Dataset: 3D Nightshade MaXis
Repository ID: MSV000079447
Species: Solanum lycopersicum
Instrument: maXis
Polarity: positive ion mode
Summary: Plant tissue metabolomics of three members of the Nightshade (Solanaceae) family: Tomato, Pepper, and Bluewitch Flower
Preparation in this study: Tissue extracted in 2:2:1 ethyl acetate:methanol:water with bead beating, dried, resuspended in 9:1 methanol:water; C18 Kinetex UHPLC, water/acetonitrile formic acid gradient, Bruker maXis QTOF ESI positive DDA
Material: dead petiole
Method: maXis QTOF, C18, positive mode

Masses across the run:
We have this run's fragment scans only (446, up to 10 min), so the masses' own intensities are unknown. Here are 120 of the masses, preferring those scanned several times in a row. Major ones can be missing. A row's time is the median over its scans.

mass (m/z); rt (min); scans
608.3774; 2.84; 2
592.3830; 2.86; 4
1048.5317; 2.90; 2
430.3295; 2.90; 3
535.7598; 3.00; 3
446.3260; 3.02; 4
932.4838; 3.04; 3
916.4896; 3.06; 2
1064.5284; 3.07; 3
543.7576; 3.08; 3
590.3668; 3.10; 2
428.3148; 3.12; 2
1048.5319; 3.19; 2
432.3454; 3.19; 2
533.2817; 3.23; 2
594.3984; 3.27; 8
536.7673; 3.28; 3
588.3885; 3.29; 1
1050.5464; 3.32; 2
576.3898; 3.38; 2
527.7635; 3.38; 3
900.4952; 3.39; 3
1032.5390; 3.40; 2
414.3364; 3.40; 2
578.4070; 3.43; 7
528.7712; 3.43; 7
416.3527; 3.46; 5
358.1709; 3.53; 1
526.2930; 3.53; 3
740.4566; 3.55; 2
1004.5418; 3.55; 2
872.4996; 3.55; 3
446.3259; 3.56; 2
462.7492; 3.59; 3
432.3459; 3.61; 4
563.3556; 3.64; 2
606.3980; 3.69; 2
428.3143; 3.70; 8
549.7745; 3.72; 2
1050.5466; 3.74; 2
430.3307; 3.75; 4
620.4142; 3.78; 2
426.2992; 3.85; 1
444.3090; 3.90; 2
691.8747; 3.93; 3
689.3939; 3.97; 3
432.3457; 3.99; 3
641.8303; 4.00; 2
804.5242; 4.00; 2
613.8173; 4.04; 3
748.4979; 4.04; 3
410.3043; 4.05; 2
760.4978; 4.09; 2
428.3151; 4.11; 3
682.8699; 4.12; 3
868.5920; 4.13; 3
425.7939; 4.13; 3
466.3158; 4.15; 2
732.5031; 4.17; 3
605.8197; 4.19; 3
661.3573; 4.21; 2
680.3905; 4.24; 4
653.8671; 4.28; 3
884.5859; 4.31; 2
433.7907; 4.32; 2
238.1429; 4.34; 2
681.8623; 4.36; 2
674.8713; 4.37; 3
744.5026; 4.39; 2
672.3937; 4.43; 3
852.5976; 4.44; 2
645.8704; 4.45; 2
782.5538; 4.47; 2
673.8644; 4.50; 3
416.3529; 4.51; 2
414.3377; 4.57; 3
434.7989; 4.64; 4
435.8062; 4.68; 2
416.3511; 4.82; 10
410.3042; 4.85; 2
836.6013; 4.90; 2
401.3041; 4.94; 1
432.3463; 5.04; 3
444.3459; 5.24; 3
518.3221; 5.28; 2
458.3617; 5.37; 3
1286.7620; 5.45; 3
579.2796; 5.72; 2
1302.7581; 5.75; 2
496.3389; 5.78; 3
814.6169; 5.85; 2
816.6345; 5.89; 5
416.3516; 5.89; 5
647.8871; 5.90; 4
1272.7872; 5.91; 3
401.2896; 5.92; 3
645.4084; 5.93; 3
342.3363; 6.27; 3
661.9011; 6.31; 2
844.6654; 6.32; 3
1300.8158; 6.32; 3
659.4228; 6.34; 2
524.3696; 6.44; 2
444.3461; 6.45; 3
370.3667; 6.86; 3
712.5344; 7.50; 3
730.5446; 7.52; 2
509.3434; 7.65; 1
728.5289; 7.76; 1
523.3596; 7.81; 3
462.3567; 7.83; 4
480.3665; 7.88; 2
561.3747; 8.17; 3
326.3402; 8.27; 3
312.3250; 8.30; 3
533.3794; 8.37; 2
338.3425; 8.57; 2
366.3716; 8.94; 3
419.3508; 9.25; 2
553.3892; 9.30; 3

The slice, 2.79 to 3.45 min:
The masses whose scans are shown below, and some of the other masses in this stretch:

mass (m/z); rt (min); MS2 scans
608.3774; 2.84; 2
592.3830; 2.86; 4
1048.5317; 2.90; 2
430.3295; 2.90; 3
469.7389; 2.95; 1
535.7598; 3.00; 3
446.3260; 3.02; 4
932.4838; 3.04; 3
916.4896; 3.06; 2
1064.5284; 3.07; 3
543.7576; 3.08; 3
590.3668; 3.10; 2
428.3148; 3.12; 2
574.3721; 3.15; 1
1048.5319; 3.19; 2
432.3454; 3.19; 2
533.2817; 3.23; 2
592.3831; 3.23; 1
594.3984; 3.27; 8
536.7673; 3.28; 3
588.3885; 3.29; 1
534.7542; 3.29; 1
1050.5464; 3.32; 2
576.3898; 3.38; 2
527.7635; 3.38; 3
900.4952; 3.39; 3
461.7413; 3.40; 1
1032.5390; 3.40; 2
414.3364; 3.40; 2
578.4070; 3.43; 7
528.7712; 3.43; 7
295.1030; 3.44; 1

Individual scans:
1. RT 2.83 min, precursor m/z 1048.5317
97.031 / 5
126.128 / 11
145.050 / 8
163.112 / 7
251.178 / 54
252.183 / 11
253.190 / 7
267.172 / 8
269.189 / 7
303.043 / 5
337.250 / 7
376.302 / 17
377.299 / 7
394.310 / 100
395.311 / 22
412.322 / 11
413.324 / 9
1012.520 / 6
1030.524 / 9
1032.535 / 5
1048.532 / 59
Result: C50H82NO22+; most likely C50H81NO22 as [M+H]+. No structure assigned. Likely class: Steroids and steroid derivatives.

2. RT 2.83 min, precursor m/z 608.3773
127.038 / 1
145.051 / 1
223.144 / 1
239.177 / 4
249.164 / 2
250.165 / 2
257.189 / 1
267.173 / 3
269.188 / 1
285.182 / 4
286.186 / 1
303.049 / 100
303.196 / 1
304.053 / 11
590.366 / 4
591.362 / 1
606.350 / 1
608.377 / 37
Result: Ranked ion formulas (unconfirmed): C31H55NNaO9+ 0.19.

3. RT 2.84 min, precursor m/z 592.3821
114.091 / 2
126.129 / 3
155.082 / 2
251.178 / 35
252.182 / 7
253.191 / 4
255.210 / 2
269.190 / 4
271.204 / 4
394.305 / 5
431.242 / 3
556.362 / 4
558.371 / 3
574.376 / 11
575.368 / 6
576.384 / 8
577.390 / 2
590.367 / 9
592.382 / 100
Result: C33H54NO8+; most likely C33H53NO8 as [M+H]+. No structure assigned. Likely class: Steroids and steroid derivatives.

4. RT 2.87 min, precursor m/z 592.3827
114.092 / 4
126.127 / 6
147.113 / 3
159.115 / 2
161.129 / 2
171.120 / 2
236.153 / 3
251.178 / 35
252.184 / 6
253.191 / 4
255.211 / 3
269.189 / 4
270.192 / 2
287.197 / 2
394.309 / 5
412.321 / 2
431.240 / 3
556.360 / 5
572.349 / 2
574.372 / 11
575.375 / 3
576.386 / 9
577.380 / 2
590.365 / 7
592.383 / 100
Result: C33H54NO8+; most likely C33H53NO8 as [M+H]+. No structure assigned. Likely class: Steroids and steroid derivatives.

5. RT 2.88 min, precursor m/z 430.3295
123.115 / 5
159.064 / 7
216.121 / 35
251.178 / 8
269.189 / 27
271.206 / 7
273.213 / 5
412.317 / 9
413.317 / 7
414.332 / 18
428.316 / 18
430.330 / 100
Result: Mass differences fit H2O to 412.317. The ion is C27H44NO3+. A better scan would help confirm this.

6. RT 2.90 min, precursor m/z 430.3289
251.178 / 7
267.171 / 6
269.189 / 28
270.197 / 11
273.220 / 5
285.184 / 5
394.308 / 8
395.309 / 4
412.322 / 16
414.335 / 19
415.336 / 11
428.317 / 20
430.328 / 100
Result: The ion is C27H44NO3+. Likely class: Steroids and steroid derivatives.

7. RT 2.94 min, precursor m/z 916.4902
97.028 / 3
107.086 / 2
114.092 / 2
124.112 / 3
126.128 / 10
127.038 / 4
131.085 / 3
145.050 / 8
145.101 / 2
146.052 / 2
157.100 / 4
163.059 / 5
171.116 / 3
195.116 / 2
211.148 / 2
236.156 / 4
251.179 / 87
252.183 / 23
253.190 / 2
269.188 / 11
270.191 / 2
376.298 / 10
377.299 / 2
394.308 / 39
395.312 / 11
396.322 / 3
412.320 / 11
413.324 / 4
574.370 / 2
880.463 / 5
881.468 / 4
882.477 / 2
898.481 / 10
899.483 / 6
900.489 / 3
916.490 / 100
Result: C45H74NO18+; most likely C45H73NO18 as [M+H]+. No structure assigned. Likely class: Steroids and steroid derivatives.
Possible structures for C45H73NO18 [M+H]+ (probability): CC1CCC2(NC1)OC1CC3C4CC=C5CC(OC6OC(CO)C(OC7OC(CO)C(O)C(O)C7OC7OC(CO)C(O)C(O)C7O)C(O)C6O)CCC5(C)C4CC(O)C3(C)C1C2C (in silico) 14% | CC1CCC2(NC1)OC1CC3C4CC=C5CC(OC6OC(CO)C(O)C(OC7OC(CO)C(O)C(O)C7O)C6OC6OC(CO)C(O)C(O)C6O)CCC5(C)C4CC(O)C3(C)C1C2C (in silico) 3% | not listed 83%

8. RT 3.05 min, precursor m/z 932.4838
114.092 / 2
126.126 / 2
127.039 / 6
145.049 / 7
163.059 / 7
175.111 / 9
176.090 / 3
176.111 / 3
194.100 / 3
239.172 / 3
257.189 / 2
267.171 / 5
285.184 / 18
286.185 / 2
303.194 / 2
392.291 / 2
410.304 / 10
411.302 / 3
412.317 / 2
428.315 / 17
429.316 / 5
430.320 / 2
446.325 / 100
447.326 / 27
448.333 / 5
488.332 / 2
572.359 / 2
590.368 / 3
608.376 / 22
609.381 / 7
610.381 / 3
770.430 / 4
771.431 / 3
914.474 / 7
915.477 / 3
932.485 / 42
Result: Mass differences fit C12H20O10 to 608.376. C45H74NO19+; most likely C45H73NO19 as [M+H]+. No structure assigned. Likely class: Steroids and steroid derivatives.

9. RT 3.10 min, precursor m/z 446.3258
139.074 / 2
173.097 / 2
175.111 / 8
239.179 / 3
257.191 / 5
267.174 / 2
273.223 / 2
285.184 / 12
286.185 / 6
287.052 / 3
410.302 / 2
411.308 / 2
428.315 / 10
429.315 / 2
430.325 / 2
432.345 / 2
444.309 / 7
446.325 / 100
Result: The ion is C27H44NO4+. Likely class: Steroids and steroid derivatives. Possibly formed in the source.

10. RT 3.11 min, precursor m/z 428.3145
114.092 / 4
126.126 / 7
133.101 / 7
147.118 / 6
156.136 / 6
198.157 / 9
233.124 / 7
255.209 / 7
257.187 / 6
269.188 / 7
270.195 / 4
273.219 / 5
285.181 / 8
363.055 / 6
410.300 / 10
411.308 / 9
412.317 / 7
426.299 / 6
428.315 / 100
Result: Best ion formula, uncertain: C27H42NO3+. Possibly formed in the source.

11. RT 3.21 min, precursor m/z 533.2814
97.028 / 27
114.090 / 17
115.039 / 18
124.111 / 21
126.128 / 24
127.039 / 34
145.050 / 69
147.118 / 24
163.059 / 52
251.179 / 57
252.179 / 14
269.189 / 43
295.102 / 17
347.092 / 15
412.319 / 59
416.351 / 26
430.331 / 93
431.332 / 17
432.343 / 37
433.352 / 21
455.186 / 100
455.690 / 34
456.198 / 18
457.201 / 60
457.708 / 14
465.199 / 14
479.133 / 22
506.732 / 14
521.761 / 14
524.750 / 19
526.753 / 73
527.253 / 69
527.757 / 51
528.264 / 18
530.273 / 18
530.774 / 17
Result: By mass alone: 115.039 C5H7O3+.

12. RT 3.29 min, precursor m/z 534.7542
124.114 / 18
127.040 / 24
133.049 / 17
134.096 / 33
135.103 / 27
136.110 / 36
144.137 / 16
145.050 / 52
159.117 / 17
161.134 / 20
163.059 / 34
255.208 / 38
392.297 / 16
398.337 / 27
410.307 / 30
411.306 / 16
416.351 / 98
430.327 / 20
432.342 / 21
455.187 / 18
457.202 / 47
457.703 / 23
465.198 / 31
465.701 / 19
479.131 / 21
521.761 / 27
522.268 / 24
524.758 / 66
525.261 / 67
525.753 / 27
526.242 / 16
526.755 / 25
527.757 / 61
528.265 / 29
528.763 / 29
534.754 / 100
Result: By mass alone: 159.117 C12H15+, 134.096 C9H12N+.

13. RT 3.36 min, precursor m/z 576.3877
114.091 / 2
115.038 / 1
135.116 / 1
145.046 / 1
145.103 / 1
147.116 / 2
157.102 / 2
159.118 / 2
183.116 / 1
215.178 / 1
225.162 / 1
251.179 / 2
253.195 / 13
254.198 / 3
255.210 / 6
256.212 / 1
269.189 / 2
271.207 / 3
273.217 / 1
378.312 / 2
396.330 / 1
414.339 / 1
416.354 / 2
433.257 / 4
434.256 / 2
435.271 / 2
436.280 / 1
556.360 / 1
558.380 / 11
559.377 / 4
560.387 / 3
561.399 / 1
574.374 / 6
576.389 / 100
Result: C33H54NO7+; most likely C33H53NO7 as [M+H]+. No structure assigned. Likely class: Steroids and steroid derivatives.
Possible structures for C33H53NO7 [M+H]+ (probability): 3beta-{O-glucopyranosyloxy}-22alphaN-spirosol-5-ene, CC1CCC2(NC1)OC1CC3C4CC=C5CC(OC6OC(CO)C(O)C(O)C6O)CCC5(C)C4CCC3(C)C1C2C 46% | CC1CC(O)C2C(C)C3C(CC4C5CC=C6CC(OC7OC(CO)C(O)C(O)C7O)CCC6(C)C5CCC43C)N2C1 4% | CC1CCC2(NC1)OC1CC3C4CC=C5CC(OC6C(O)C(O)OC(CO)C6O)CCC5(C)C4CCC3(C)C1C2C (in silico) 3% | not listed 47%

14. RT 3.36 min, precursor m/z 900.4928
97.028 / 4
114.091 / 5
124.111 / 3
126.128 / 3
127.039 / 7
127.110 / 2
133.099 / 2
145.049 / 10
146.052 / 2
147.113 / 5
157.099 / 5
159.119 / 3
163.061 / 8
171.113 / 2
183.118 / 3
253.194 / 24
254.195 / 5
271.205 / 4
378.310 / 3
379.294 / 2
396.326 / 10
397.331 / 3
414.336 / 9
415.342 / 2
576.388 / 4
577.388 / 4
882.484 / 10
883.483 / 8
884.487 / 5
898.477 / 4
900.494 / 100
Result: C45H74NO17+; most likely C45H73NO17 as [M+H]+. No structure assigned. Likely class: Steroids and steroid derivatives.
Possible structures for C45H73NO17 [M+H]+ (probability): CC1CCC2(NC1)OC1CC3C4CC=C5CC(OC6OC(CO)C(OC7OC(CO)C(O)C(O)C7OC7OC(CO)C(O)C(O)C7O)C(O)C6O)CCC5(C)C4CCC3(C)C1C2C (in silico) 8% | CC1CCC2(NC1)OC1CC3C4CC=C5CC(OC6OC(CO)C(O)C(OC7OC(CO)C(O)C(O)C7O)C6OC6OC(CO)C(O)C(O)C6O)CCC5(C)C4CCC3(C)C1C2C (in silico) 6% | CC1CCC2(NC1)OC1CC3C4CC=C5CC(OC6OC(CO)C(O)C(OC7OC(CO)C(O)C(O)C7O)C6OC6OC(C)C(O)C(O)C6(O)O)CCC5(C)C4CCC3(C)C1C2C 3% | not listed 83%

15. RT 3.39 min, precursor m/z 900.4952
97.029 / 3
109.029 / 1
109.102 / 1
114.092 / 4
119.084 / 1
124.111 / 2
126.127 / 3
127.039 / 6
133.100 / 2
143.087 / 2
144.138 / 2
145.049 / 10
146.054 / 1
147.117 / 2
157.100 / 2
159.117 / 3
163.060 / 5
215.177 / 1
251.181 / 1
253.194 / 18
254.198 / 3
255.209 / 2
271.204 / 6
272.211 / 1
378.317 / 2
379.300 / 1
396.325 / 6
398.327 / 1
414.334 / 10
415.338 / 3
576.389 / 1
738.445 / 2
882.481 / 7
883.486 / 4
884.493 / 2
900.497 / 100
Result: C45H74NO17+; most likely C45H73NO17 as [M+H]+. No structure assigned. Likely class: Steroids and steroid derivatives.
Possible structures for C45H73NO17 [M+H]+ (probability): CC1CCC2(NC1)OC1CC3C4CC=C5CC(OC6OC(CO)C(OC7OC(CO)C(O)C(O)C7OC7OC(CO)C(O)C(O)C7O)C(O)C6O)CCC5(C)C4CCC3(C)C1C2C (in silico) 8% | CC1CCC2(NC1)OC1CC3C4CC=C5CC(OC6OC(CO)C(O)C(OC7OC(CO)C(O)C(O)C7O)C6OC6OC(CO)C(O)C(O)C6O)CCC5(C)C4CCC3(C)C1C2C (in silico) 6% | CC1CCC2(NC1)OC1CC3C4CC=C5CC(OC6OC(CO)C(O)C(OC7OC(CO)C(O)C(O)C7O)C6OC6OC(C)C(O)C(O)C6(O)O)CCC5(C)C4CCC3(C)C1C2C 3% | not listed 83%

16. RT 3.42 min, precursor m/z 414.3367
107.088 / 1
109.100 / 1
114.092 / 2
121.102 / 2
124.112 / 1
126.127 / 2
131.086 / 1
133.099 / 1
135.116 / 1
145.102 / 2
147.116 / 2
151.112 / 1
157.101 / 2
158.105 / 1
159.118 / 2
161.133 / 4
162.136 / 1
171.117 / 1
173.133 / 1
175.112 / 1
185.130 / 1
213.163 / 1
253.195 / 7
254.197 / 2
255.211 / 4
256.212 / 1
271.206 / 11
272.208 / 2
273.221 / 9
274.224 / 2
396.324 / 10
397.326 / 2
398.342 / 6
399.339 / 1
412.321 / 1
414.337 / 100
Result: Level 3: C27H43NO2 | [M+H]+ | Solasodine or isomer | CC1CCC2(NC1)OC1CC3C4CC=C5CC(O)CCC5(C)C4CCC3(C)C1C2C. Class: Lipids and lipid-like molecules / Steroids and steroid derivatives.

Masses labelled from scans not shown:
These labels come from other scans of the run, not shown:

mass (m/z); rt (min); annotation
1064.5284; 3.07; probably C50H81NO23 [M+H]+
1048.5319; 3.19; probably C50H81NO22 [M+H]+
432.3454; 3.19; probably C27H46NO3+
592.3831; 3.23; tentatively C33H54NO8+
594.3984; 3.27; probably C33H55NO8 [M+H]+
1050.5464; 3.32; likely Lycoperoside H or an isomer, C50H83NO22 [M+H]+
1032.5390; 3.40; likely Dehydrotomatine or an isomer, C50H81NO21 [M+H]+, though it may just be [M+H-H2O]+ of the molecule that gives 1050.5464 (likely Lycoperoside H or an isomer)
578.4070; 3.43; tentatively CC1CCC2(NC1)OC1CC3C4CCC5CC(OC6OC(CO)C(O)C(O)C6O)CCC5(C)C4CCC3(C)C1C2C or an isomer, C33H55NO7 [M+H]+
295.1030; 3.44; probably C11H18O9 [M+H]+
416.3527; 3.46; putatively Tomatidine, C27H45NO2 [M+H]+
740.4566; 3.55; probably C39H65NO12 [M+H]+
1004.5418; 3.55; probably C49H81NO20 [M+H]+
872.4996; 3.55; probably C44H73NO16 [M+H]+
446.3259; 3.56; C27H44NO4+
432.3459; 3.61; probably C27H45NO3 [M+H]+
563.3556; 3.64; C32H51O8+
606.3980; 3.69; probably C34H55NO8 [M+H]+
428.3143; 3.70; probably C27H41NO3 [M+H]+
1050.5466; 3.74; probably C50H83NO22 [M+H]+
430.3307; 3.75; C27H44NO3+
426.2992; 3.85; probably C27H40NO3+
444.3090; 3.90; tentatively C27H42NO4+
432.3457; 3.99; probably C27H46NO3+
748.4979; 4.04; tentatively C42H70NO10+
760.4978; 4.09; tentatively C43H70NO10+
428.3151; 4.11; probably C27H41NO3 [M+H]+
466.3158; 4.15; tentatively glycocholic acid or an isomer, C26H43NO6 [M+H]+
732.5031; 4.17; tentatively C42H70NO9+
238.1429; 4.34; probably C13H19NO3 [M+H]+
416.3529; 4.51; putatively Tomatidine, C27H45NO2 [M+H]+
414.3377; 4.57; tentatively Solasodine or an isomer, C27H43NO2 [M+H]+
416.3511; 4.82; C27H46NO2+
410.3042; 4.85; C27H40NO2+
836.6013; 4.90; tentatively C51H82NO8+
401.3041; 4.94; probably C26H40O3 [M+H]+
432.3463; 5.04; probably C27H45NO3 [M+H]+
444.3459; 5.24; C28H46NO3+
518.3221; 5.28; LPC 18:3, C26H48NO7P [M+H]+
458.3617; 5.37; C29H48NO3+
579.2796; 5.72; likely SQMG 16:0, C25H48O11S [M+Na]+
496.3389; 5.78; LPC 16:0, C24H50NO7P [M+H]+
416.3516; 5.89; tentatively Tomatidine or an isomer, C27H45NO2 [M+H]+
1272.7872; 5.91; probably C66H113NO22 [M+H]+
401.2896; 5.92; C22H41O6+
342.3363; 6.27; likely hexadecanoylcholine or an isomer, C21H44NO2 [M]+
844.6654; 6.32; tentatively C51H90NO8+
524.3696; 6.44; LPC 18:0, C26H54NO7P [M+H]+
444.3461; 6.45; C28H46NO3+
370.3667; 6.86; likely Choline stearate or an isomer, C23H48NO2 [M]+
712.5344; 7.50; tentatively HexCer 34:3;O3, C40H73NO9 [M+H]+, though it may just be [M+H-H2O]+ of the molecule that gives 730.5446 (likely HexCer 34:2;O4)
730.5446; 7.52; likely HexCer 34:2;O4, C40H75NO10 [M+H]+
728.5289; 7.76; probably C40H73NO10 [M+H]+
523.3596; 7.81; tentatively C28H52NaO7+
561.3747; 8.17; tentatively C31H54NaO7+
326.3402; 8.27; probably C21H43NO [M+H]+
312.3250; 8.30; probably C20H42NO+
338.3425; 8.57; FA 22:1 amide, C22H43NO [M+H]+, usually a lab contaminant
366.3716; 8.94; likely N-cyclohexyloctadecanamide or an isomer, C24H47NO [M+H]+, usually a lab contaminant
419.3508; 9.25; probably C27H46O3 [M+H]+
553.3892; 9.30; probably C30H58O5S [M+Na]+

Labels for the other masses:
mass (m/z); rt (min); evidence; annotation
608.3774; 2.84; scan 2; not assigned
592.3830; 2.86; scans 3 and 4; probably C33H53NO8 [M+H]+
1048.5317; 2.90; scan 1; probably C50H81NO22 [M+H]+
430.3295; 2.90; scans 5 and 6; probably C27H44NO3+
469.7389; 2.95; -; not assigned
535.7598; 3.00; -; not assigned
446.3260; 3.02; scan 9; C27H44NO4+
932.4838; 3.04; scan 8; probably C45H73NO19 [M+H]+
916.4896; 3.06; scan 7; probably C45H73NO18 [M+H]+
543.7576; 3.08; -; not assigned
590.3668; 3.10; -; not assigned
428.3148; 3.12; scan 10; tentatively C27H42NO3+
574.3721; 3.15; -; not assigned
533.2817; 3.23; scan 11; not assigned
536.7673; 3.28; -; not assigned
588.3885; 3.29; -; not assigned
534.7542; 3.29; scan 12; not assigned
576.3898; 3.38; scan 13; probably C33H53NO7 [M+H]+
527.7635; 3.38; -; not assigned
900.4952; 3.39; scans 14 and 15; probably C45H73NO17 [M+H]+
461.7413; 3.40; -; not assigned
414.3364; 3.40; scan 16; tentatively Solasodine or an isomer, C27H43NO2 [M+H]+
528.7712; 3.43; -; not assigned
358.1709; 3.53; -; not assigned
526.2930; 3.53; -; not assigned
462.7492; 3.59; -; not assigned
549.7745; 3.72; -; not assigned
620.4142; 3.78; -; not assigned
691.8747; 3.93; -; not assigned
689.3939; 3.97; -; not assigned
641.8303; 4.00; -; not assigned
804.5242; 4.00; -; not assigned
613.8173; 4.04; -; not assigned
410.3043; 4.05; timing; probably [M+H-H2O]+ of the molecule that gives 428.3151 (C27H41NO3)
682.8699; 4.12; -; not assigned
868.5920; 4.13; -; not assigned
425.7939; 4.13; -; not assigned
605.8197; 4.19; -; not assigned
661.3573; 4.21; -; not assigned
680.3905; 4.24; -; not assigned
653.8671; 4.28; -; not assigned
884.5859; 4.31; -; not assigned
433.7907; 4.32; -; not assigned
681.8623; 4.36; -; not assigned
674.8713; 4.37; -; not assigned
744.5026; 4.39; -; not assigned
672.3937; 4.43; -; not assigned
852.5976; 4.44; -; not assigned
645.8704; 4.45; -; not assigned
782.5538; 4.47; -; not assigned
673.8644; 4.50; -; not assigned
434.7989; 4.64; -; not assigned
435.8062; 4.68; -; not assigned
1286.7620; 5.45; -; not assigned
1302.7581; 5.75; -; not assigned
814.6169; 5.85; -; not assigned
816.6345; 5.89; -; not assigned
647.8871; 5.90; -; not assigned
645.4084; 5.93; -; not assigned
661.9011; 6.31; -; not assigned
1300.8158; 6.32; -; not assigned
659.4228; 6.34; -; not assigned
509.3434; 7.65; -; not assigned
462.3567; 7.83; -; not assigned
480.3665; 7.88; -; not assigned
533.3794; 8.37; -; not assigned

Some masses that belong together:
- At 4.11 min, 2 masses probably come from one molecule, C27H41NO3: 428.3151 [M+H]+ and 410.3043 [M+H-H2O]+.